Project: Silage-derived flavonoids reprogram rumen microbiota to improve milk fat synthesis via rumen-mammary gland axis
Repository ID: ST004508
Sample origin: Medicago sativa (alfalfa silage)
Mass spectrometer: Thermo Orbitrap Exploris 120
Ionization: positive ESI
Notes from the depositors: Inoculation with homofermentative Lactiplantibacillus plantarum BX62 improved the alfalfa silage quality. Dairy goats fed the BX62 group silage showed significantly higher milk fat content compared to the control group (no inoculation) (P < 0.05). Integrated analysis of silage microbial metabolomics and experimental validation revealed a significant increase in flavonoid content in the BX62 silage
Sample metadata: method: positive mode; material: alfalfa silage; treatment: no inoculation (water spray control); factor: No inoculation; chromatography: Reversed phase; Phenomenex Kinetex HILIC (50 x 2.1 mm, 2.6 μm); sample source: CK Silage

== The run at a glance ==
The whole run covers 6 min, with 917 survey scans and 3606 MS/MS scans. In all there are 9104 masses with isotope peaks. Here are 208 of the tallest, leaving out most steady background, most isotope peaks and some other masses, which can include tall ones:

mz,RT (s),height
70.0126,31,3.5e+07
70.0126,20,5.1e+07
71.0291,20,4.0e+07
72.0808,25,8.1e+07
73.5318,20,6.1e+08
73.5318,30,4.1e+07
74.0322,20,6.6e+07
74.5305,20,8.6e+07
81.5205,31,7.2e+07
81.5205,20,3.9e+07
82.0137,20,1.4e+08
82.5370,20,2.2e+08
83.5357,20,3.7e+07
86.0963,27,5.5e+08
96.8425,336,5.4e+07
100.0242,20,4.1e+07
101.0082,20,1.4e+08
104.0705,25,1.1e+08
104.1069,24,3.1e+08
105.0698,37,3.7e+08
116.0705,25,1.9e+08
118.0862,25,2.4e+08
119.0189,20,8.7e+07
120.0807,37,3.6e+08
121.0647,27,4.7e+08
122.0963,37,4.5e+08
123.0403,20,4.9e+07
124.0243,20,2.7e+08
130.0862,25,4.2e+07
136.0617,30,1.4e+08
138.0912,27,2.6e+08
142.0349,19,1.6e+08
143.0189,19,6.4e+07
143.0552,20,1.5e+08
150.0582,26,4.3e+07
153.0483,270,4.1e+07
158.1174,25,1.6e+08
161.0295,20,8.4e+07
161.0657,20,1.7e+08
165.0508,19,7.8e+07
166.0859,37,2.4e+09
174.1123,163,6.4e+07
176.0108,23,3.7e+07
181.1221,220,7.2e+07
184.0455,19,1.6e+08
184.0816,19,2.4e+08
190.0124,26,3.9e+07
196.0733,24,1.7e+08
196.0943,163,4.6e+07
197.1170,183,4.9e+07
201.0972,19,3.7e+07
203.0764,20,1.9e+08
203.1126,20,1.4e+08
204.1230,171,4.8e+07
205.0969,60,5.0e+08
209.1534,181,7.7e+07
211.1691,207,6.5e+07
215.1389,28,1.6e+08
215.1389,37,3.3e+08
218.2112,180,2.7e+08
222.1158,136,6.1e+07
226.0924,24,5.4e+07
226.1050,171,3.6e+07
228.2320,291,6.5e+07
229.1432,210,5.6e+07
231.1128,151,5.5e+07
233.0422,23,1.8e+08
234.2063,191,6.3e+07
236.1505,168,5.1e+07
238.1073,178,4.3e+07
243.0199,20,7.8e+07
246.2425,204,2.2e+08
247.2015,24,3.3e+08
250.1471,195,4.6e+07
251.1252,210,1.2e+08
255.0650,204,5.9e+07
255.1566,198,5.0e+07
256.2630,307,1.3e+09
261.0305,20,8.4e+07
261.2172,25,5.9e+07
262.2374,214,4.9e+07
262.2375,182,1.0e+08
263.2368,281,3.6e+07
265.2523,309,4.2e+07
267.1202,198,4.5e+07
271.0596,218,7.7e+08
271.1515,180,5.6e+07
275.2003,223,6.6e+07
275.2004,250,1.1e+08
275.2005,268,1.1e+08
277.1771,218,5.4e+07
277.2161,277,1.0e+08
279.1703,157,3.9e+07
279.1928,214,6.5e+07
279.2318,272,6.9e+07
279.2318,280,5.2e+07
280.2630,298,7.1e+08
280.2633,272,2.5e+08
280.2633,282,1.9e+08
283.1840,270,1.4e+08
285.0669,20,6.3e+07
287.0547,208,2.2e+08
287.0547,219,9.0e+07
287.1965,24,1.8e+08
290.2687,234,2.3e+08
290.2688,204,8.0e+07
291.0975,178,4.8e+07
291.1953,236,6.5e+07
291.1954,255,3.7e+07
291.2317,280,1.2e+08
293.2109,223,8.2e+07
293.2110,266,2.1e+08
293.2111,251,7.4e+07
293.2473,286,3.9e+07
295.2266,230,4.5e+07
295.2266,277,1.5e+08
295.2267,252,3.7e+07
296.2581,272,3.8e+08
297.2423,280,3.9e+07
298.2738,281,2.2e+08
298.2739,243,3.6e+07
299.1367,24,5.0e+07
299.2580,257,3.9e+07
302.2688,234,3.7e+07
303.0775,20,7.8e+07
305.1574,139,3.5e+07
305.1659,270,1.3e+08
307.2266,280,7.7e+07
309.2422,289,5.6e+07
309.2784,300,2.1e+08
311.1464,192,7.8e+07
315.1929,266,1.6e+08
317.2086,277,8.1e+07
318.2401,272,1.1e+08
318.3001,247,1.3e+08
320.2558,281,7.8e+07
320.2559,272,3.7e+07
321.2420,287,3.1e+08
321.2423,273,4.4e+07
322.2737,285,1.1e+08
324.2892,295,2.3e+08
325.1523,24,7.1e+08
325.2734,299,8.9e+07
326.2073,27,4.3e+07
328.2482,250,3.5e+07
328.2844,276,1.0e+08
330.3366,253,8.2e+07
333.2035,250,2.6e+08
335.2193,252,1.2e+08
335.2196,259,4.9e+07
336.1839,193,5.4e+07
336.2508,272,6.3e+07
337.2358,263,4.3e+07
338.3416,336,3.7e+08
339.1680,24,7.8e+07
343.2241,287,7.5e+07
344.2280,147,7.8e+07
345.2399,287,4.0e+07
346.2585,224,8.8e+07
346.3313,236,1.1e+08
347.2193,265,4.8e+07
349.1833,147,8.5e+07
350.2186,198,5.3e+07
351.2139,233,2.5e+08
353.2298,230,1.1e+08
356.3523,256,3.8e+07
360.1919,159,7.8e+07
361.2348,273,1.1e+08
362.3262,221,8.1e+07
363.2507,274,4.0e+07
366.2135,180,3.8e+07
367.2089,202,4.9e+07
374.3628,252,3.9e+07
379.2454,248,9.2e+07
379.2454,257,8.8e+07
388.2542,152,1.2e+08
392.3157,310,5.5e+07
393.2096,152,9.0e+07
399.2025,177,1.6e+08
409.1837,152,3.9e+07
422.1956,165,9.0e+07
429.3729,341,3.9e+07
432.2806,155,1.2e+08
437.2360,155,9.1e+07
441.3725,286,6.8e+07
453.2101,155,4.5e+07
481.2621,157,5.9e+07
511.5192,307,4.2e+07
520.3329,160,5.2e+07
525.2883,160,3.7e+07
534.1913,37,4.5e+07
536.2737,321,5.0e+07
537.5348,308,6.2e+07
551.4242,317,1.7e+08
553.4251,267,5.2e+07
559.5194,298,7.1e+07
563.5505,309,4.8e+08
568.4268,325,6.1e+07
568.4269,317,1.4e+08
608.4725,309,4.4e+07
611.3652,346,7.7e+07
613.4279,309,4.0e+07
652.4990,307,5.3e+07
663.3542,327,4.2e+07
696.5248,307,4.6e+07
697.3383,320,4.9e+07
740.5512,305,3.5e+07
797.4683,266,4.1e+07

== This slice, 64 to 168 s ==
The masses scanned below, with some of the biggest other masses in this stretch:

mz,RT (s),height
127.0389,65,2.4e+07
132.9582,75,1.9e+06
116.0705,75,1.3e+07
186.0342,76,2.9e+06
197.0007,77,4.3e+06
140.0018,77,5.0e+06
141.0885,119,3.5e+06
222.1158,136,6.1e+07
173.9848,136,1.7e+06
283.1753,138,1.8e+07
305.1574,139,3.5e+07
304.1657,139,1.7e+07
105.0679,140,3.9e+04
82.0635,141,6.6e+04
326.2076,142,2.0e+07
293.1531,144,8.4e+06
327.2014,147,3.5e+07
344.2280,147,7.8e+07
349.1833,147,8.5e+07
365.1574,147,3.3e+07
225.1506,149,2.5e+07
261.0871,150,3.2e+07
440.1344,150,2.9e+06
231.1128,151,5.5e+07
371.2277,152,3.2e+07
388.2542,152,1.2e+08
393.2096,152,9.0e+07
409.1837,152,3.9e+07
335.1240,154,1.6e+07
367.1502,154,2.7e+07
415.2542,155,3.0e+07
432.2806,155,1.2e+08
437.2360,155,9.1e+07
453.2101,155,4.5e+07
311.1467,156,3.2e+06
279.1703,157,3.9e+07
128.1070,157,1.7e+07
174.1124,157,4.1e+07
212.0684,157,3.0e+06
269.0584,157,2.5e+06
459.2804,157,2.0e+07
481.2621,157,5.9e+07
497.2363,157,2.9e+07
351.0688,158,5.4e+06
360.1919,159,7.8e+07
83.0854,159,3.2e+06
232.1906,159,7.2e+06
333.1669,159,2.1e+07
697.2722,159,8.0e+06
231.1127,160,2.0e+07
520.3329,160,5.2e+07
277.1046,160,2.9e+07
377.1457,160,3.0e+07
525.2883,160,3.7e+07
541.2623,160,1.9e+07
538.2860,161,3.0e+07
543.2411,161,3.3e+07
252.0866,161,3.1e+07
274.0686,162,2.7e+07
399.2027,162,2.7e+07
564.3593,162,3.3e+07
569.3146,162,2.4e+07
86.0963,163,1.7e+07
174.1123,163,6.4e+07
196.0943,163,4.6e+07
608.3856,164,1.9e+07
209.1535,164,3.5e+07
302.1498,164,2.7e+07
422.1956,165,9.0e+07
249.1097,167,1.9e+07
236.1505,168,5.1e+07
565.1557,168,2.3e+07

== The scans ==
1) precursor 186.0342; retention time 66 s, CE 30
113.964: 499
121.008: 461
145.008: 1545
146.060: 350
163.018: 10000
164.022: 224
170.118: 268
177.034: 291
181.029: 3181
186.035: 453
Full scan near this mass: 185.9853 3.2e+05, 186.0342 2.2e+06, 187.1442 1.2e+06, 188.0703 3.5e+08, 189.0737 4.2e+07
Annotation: Likely metal adduct ion. (p = 0.63)

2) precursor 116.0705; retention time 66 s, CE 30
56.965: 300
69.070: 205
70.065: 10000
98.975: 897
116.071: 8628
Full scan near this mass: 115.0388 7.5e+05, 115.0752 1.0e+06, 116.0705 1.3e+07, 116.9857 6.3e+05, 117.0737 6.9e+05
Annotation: [M+H]+ of C5H9NO2, probably Proline, O=C(O)C1CCCN1. (p = 0.71).
Chance of each structure for C5H9NO2 [M+H]+:
  Proline, O=C(O)C1CCCN1, p=71%
  Allylglycine, C=CCC(N)C(=O)O, p=3%
  other, p=26%
Peak assignments:
  m/z 70.065 C4H8N+ pyrrolinium (proline/pyrrolidine immonium)
  m/z 116.071 C5H10NO2+ precursor

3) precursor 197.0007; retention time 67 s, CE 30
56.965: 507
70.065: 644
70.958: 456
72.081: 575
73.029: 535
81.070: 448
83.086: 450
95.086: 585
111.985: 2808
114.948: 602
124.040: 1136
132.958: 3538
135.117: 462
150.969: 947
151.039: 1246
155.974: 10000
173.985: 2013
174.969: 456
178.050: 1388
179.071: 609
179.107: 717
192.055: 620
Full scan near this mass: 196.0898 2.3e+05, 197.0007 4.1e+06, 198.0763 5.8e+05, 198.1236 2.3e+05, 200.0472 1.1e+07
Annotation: Likely metal adduct ion. (p = 0.75)

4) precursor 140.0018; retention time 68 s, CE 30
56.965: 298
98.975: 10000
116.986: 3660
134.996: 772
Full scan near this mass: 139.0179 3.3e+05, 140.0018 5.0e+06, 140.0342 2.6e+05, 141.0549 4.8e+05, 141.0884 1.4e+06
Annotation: Likely inorganic or metal-containing ion. (p = 0.80)

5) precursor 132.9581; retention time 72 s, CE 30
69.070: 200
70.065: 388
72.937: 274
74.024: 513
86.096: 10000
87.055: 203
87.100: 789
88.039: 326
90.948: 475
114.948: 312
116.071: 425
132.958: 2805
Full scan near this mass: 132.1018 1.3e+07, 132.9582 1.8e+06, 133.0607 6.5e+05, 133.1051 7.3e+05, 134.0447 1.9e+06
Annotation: Unassigned. The spectrum may be mixed.

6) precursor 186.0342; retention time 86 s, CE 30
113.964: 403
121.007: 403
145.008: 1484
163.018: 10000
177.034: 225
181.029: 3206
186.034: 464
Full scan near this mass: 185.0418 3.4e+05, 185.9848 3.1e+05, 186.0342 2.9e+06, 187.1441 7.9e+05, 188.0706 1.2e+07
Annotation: Likely metal adduct ion. (p = 0.63)

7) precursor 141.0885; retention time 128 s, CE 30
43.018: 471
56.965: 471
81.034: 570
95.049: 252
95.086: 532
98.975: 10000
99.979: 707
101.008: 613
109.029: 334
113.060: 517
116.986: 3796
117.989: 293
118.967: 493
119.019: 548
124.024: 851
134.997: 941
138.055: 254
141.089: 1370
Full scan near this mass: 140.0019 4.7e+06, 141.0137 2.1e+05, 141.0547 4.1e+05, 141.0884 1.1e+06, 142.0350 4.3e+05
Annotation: Small ions: 81.034 C5H5O+.

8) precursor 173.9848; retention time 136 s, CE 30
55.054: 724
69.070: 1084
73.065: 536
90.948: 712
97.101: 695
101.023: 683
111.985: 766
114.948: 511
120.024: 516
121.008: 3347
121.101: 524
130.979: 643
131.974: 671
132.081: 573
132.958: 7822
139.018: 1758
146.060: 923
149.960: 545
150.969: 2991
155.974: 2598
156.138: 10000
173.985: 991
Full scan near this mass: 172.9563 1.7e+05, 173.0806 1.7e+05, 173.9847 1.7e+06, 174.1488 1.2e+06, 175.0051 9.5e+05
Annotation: Likely inorganic or metal-containing ion. (p = 0.80) The spectrum may be mixed.

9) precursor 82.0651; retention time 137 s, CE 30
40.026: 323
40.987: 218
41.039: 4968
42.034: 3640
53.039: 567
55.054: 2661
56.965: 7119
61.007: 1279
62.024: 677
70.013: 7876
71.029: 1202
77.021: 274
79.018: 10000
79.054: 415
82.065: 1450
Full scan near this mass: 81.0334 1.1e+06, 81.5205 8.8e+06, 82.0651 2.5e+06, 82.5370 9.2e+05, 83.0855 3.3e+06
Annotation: Tentative composition C5H8N+. Another ion of the same compound would help confirm this. Some main peaks are unassigned, so the spectrum may be mixed. The spectrum may be mixed.

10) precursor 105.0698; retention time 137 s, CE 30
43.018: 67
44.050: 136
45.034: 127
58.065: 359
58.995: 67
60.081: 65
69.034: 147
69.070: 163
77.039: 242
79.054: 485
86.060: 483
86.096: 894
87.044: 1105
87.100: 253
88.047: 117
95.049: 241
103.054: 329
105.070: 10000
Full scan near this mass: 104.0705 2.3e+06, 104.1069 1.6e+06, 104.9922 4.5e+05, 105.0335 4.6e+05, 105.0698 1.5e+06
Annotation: Precursor loses C2H4 to 77.039. Small ions: 103.054 C8H7+, 79.054 C6H7+, 77.039 C6H5+.

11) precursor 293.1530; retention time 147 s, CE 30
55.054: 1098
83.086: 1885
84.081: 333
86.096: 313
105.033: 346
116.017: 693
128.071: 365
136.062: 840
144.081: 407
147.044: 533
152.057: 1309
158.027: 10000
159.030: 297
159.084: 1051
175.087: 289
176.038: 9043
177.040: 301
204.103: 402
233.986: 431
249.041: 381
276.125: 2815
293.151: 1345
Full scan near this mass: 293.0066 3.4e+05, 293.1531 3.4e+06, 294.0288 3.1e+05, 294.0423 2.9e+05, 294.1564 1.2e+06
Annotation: Small ions: 136.062 C5H6N5+, 83.086 C6H11+, 55.054 C4H7+.

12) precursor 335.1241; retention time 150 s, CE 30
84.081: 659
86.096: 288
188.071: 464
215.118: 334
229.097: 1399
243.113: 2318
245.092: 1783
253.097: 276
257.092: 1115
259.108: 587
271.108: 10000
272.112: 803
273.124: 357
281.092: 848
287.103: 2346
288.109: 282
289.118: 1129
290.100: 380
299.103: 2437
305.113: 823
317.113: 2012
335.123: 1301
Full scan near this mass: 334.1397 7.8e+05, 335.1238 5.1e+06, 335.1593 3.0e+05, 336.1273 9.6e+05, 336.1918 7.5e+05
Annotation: Ion C16H19N2O6+, likely [M+H]+ of C16H18N2O6; structure open. (p = 0.85).
Peak assignments:
  m/z 84.081 C5H10N+
  m/z 188.071 C11H10NO2+ (C5H9NO4 lost)
  m/z 229.097 C13H13N2O2+ (C3H6O4 lost)
  m/z 243.113 C14H15N2O2+ (C2H4O4 lost)
  m/z 245.092 C13H13N2O3+ (C3H6O3 lost)
  m/z 257.092 C14H13N2O3+ (C2H6O3 lost)
  m/z 259.108 C14H15N2O3+ (C2H4O3 lost)
  m/z 271.108 C15H15N2O3+ (CH2O2 + H2O lost)
  m/z 281.092 C16H13N2O3+ (3 H2O lost)
  m/z 287.103 C15H15N2O4+ (CH4O2 lost)
  m/z 289.118 C15H17N2O4+ (CH2O2 lost)
  m/z 299.103 C16H15N2O4+ (2 H2O lost)
  m/z 305.113 C15H17N2O5+ (CH2O lost)
  m/z 317.113 C16H17N2O5+ (H2O lost)
  m/z 335.123 C16H19N2O6+ precursor

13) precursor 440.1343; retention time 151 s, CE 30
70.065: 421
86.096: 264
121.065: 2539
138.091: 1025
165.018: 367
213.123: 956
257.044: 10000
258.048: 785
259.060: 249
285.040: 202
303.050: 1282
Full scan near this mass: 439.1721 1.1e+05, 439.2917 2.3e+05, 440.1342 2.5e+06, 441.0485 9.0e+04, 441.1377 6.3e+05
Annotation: Small ions: 138.091 C8H12NO+, 121.065 C8H9O+.

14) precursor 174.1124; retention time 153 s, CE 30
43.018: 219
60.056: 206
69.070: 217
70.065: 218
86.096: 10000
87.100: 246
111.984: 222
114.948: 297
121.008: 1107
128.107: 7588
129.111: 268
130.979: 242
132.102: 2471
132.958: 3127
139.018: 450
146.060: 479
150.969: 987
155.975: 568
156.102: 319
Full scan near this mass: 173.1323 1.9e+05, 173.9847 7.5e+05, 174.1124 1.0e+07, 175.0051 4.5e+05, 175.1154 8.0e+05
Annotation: [M+H]+ of C8H15NO3; a weak lead is N-acetyl-l-leucine, CC(=O)NC(CC(C)C)C(=O)O or something close to it. (p = 0.61). Likely class: Carboxylic acids and derivatives.
Peak assignments:
  m/z 86.096 C5H12N+ (C3H4O3 lost)
  m/z 128.107 C7H14NO+ (CH2O2 lost)
  m/z 132.102 C6H14NO2+ (C2H2O lost)

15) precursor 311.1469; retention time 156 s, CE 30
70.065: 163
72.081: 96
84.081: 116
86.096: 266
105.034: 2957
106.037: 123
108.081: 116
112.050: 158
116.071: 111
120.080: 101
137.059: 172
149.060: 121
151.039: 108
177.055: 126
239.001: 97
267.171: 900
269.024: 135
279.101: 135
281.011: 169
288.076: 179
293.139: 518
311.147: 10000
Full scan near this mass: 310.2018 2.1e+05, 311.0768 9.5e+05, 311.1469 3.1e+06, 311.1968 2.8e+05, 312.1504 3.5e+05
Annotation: Small ions: 112.050 C4H6N3O+, 86.096 C5H12N+, 70.065 C4H8N+.

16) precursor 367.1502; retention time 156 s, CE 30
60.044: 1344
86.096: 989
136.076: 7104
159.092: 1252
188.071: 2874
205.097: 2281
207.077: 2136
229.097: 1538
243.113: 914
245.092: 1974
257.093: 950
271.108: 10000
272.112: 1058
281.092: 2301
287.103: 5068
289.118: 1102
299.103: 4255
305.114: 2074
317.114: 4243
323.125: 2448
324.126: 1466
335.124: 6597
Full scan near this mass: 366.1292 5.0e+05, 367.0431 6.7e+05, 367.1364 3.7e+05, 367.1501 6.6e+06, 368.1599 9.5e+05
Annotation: Ion C17H23N2O7+, likely [M+H]+ of C17H22N2O7; structure open. (p = 0.76).
Peak assignments:
  m/z 60.044 C2H6NO+
  m/z 86.096 C5H12N+
  m/z 136.076 C8H10NO+
  m/z 159.092 C10H11N2+
  m/z 188.071 C11H10NO2+ (C6H13NO5 lost)
  m/z 205.097 C11H13N2O2+ (C6H10O5 lost)
  m/z 207.077 C10H11N2O3+ (C7H12O4 lost)
  m/z 229.097 C13H13N2O2+ (C4H10O5 lost)
  m/z 243.113 C14H15N2O2+ (C3H8O5 lost)
  m/z 245.092 C13H13N2O3+ (C4H10O4 lost)
  m/z 257.093 C14H13N2O3+
  m/z 271.108 C15H15N2O3+
  m/z 281.092 C16H13N2O3+
  m/z 287.103 C15H15N2O4+
  m/z 289.118 C15H17N2O4+ (C2H6O3 lost)
  m/z 299.103 C16H15N2O4+
  m/z 305.114 C15H17N2O5+ (C2H6O2 lost)
  m/z 317.114 C16H17N2O5+
  m/z 323.125 C15H19N2O6+ (C2H4O lost)
  m/z 335.124 C16H19N2O6+ (CH4O lost)

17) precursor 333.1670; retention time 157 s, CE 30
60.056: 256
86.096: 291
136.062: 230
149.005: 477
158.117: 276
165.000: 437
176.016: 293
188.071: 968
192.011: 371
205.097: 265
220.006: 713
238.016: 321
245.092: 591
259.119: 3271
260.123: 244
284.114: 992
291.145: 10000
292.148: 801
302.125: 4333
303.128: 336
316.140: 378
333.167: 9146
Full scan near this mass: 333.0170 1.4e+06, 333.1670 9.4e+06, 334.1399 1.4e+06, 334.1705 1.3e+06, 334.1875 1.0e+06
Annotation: Ranked ion formulas (unconfirmed): C15H29N2O2S2+ 0.12. Precursor loses CH5N to 302.125.

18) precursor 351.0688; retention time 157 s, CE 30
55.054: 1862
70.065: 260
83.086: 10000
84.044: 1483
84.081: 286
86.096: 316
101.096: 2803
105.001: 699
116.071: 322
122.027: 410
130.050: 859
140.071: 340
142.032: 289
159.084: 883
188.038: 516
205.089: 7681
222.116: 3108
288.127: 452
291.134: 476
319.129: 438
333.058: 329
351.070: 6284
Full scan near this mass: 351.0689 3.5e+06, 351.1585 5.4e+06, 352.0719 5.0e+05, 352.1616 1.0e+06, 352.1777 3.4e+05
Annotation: Small ions: 130.050 C5H8NO3+, 101.096 C6H13O+, 84.044 C4H6NO+, 83.086 C6H11+, 55.054 C4H7+. The spectrum may be mixed.

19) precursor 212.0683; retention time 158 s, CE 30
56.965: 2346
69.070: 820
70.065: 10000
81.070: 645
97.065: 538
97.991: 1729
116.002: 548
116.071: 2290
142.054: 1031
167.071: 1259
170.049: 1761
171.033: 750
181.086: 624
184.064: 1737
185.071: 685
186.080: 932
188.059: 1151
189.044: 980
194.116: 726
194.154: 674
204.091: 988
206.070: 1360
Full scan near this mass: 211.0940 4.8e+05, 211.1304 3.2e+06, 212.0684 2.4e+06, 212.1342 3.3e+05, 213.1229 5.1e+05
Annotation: Elutes with scan 14, and together they fit one molecule, C8H15NO3, as [M+H]+ there and [M+K]+ here. So this ion is probably C8H15KNO3+.
Peak assignments:
  m/z 69.070 C5H9+ (C3H6KNO3 lost)
  m/z 70.065 C4H8N+ (C4H7KO3 lost)
  m/z 81.070 C6H9+ (C2H6KNO3 lost)
  m/z 97.065 C6H9O+ (C2H6KNO2 lost)
  m/z 116.071 C5H10NO2+ (C3H5KO lost)

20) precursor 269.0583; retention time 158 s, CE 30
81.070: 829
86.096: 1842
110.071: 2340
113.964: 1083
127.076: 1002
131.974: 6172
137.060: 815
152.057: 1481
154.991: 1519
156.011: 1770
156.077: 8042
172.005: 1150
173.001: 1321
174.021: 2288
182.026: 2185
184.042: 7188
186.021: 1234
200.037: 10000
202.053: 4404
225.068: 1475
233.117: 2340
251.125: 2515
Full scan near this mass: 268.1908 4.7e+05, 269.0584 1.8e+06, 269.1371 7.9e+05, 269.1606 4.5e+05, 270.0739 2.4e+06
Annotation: Small ions: 137.060 C8H9O2+, 127.076 C7H11O2+, 81.070 C6H9+. The spectrum may be mixed.

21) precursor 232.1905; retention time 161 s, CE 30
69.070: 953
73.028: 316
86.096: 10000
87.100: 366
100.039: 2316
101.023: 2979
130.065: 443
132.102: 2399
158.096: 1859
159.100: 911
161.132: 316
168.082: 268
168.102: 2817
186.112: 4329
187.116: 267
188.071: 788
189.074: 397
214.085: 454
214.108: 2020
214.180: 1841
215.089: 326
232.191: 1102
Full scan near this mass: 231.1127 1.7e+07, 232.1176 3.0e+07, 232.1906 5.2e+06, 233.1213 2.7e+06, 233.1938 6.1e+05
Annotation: Ion C12H26NO3+, likely [M+H]+ of C12H25NO3; structure open. (p = 0.89) The spectrum may be mixed.
Peak assignments:
  m/z 69.070 C5H9+ (C7H17NO3 lost)
  m/z 86.096 C5H12N+ (C7H14O3 lost)
  m/z 100.039 C4H6NO2+
  m/z 101.023 C4H5O3+
  m/z 132.102 C6H14NO2+ (C6H12O lost)
  m/z 214.180 C12H24NO2+ (H2O lost)
  m/z 232.191 C12H26NO3+ precursor

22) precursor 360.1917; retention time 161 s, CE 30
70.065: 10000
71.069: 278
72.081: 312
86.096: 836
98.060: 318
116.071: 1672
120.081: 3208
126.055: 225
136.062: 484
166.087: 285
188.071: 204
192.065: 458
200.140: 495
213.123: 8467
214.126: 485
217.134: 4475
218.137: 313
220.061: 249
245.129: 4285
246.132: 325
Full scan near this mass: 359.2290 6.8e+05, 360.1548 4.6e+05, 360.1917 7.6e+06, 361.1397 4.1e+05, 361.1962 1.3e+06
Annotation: [M+H]+ of C19H25N3O4; probably Phe-Pro-Pro, NC(Cc1ccccc1)C(=O)N1CCCC1C(=O)N1CCCC1C(=O)O or a near isomer. (p = 0.74).
Peak assignments:
  m/z 70.065 C4H8N+
  m/z 86.096 C5H12N+
  m/z 116.071 C5H10NO2+
  m/z 120.081 C8H10N+
  m/z 192.065 C10H10NO3+ (C9H16N2O lost)
  m/z 200.140 C9H18N3O2+ (C10H8O2 lost)
  m/z 213.123 C10H17N2O3+ (C9H9NO lost)
  m/z 217.134 C13H17N2O+ (C6H9NO3 lost)
  m/z 245.129 C14H17N2O2+ (C5H9NO2 lost)

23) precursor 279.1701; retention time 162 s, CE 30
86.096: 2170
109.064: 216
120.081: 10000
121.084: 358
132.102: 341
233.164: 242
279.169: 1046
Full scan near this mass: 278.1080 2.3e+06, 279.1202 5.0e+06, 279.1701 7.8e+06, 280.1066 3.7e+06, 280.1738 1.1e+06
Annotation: [M+H]+ of C15H22N2O3; a weak lead is H-Phe-Leu-OH, CC(C)CC(NC(=O)C(N)Cc1ccccc1)C(=O)O or something close to it. (p = 0.55). Likely class: Carboxylic acids and derivatives.
Peak assignments:
  m/z 86.096 C5H12N+ (C10H11NO3 lost)
  m/z 120.081 C8H10N+ (C7H13NO3 lost)
  m/z 279.169 C15H23N2O3+ precursor

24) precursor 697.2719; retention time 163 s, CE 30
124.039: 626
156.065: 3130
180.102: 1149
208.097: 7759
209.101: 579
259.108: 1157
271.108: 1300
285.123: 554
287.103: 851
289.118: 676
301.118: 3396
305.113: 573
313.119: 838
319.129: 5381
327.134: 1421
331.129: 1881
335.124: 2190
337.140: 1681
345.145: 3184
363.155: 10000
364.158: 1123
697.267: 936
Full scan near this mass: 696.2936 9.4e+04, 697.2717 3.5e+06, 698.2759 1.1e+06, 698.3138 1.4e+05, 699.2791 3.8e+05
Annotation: Ranked ion formulas (unconfirmed): C34H41N4O12+ 0.46. Small ions: 156.065 C7H10NO3+, 124.039 C6H6NO2+.

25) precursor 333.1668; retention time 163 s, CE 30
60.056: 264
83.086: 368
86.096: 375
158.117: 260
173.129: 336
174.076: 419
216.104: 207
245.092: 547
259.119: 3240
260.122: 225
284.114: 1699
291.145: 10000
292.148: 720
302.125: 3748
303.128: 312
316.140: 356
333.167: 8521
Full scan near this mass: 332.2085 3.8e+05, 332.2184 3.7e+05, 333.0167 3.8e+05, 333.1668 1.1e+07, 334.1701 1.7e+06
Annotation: Ranked ion formulas (unconfirmed): C15H29N2O2S2+ 0.28. Precursor loses CH5N to 302.125.

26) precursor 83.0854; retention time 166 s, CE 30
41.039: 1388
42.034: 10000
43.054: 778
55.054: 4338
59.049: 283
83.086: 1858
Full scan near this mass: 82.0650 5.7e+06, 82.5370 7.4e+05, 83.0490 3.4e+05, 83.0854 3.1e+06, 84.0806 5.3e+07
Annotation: Ion formula C6H11+; adduct and structure open. Some main peaks are unassigned, so the spectrum may be mixed.

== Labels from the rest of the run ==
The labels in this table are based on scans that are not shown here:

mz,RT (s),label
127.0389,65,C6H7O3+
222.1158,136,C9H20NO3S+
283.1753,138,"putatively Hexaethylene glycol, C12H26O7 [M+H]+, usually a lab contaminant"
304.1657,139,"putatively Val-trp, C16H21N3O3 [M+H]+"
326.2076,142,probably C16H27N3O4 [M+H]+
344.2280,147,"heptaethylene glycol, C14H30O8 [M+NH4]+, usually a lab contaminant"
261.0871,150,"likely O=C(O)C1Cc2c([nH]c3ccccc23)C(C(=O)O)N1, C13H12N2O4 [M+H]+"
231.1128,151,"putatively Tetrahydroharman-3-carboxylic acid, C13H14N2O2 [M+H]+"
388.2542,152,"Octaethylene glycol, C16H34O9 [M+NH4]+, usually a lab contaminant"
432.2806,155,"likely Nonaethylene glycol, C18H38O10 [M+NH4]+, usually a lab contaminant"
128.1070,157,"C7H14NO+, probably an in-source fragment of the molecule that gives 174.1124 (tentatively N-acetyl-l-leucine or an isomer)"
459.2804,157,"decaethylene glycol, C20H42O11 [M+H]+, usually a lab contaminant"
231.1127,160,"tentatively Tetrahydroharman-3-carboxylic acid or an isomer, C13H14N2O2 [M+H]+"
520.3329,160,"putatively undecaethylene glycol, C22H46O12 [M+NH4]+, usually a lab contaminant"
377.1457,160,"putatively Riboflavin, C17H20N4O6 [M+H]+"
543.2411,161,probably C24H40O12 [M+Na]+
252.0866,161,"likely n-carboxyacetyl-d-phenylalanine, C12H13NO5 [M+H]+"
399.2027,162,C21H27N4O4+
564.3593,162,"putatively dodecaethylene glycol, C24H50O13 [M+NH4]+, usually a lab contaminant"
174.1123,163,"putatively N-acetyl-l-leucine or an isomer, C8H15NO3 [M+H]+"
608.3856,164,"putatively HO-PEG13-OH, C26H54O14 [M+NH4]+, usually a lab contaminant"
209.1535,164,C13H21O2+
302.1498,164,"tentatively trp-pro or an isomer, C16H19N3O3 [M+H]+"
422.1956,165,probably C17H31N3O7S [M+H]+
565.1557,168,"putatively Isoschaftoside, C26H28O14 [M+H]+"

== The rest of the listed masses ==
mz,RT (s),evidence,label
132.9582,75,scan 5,unknown
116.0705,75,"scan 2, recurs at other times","likely Proline, C5H9NO2 [M+H]+ (perhaps background, or a peak's tail)"
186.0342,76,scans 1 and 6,probably a metal adduct ion
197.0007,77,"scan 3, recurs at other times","probably a metal adduct ion (perhaps background, or a peak's tail)"
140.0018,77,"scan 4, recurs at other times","probably an inorganic or metal-containing ion (perhaps background, or a peak's tail)"
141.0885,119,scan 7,unknown
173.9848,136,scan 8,probably an inorganic or metal-containing ion
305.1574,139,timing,"probably [M+Na]+ of the molecule that gives 283.1753 (putatively Hexaethylene glycol), usually a lab contaminant"
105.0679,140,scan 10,unknown
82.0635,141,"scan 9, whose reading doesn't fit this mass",unknown
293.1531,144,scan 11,unknown
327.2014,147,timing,"probably [M+H]+ of the molecule that gives 344.2280 (heptaethylene glycol), usually a lab contaminant"
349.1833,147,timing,"probably [M+Na]+ of the molecule that gives 344.2280 (heptaethylene glycol), usually a lab contaminant"
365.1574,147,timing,"probably [M+K]+ of the molecule that gives 344.2280 (heptaethylene glycol), usually a lab contaminant"
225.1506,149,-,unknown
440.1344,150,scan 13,unknown
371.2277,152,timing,"probably [M+H]+ of the molecule that gives 388.2542 (Octaethylene glycol), usually a lab contaminant"
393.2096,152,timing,"probably [M+Na]+ of the molecule that gives 388.2542 (Octaethylene glycol), usually a lab contaminant"
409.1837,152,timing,"probably [M+K]+ of the molecule that gives 388.2542 (Octaethylene glycol), usually a lab contaminant"
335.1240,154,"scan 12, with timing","C16H19N2O6+, probably an in-source fragment of the molecule that gives 367.1502 (C17H22N2O7)"
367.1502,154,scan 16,probably C17H22N2O7 [M+H]+
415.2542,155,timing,"probably [M+H]+ of the molecule that gives 432.2806 (likely Nonaethylene glycol), usually a lab contaminant"
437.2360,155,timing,"probably [M+Na]+ of the molecule that gives 432.2806 (likely Nonaethylene glycol), usually a lab contaminant"
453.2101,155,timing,"probably [M+K]+ of the molecule that gives 432.2806 (likely Nonaethylene glycol), usually a lab contaminant"
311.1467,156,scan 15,unknown
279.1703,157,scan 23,"tentatively H-Phe-Leu-OH or an isomer, C15H22N2O3 [M+H]+"
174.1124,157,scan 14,"tentatively N-acetyl-l-leucine or an isomer, C8H15NO3 [M+H]+"
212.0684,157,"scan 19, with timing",probably [M+K]+ of the molecule that gives 174.1124 (tentatively N-acetyl-l-leucine or an isomer)
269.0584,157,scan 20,unknown
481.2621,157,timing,"probably [M+Na]+ of the molecule that gives 459.2804 (decaethylene glycol), usually a lab contaminant"
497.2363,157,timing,"probably [M+K]+ of the molecule that gives 459.2804 (decaethylene glycol), usually a lab contaminant"
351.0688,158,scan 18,unknown
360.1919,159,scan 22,"likely Phe-Pro-Pro or an isomer, C19H25N3O4 [M+H]+"
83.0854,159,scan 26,probably C6H11+ (the spectrum may be mixed)
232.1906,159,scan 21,probably C12H25NO3 [M+H]+ (the spectrum may be mixed)
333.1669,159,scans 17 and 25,unknown
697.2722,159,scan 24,unknown
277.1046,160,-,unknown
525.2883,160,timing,"probably [M+Na]+ of the molecule that gives 520.3329 (putatively undecaethylene glycol), usually a lab contaminant"
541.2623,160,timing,"probably [M+K]+ of the molecule that gives 520.3329 (putatively undecaethylene glycol), usually a lab contaminant"
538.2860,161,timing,probably [M+NH4]+ of the molecule that gives 543.2411 (C24H40O12)
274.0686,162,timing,probably [M+Na]+ of the molecule that gives 252.0866 (likely n-carboxyacetyl-d-phenylalanine)
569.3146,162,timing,"probably [M+Na]+ of the molecule that gives 564.3593 (putatively dodecaethylene glycol), usually a lab contaminant"
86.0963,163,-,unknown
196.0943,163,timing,probably [M+Na]+ of the molecule that gives 174.1123 (putatively N-acetyl-l-leucine or an isomer)
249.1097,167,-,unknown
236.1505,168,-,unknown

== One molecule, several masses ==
- At 138 s, 2 masses probably come from one molecule, putatively Hexaethylene glycol (C12H26O7), usually a lab contaminant: 283.1753 [M+H]+ and 305.1574 [M+Na]+.
- At 147 s, 4 masses probably come from one molecule, heptaethylene glycol (C14H30O8), usually a lab contaminant: 344.2280 [M+NH4]+, 327.2014 [M+H]+, 349.1833 [M+Na]+ and 365.1574 [M+K]+.
- At 152 s, 4 masses probably come from one molecule, Octaethylene glycol (C16H34O9), usually a lab contaminant: 388.2542 [M+NH4]+, 371.2277 [M+H]+, 393.2096 [M+Na]+ and 409.1837 [M+K]+.
- At 154 s, 2 masses probably come from one molecule, C17H22N2O7: 367.1502 [M+H]+ and 335.1240 fragment.
- At 155 s, 4 masses probably come from one molecule, likely Nonaethylene glycol (C18H38O10), usually a lab contaminant: 432.2806 [M+NH4]+, 415.2542 [M+H]+, 437.2360 [M+Na]+ and 453.2101 [M+K]+.
- At 157 s, 3 masses probably come from one molecule, decaethylene glycol (C20H42O11), usually a lab contaminant: 459.2804 [M+H]+, 481.2621 [M+Na]+ and 497.2363 [M+K]+.
- At 157 s, 3 masses probably come from one molecule, tentatively N-acetyl-l-leucine or an isomer (C8H15NO3): 174.1124 [M+H]+, 212.0684 [M+K]+ and 128.1070 fragment.
- At 160 s, 3 masses probably come from one molecule, putatively undecaethylene glycol (C22H46O12), usually a lab contaminant: 520.3329 [M+NH4]+, 525.2883 [M+Na]+ and 541.2623 [M+K]+.
- At 161 s, 2 masses probably come from one molecule, C24H40O12: 543.2411 [M+Na]+ and 538.2860 [M+NH4]+.
- At 161 s, 2 masses probably come from one molecule, likely n-carboxyacetyl-d-phenylalanine (C12H13NO5): 252.0866 [M+H]+ and 274.0686 [M+Na]+.
- At 162 s, 2 masses probably come from one molecule, putatively dodecaethylene glycol (C24H50O13), usually a lab contaminant: 564.3593 [M+NH4]+ and 569.3146 [M+Na]+.
- At 163 s, 2 masses probably come from one molecule, putatively N-acetyl-l-leucine or an isomer (C8H15NO3): 174.1123 [M+H]+ and 196.0943 [M+Na]+.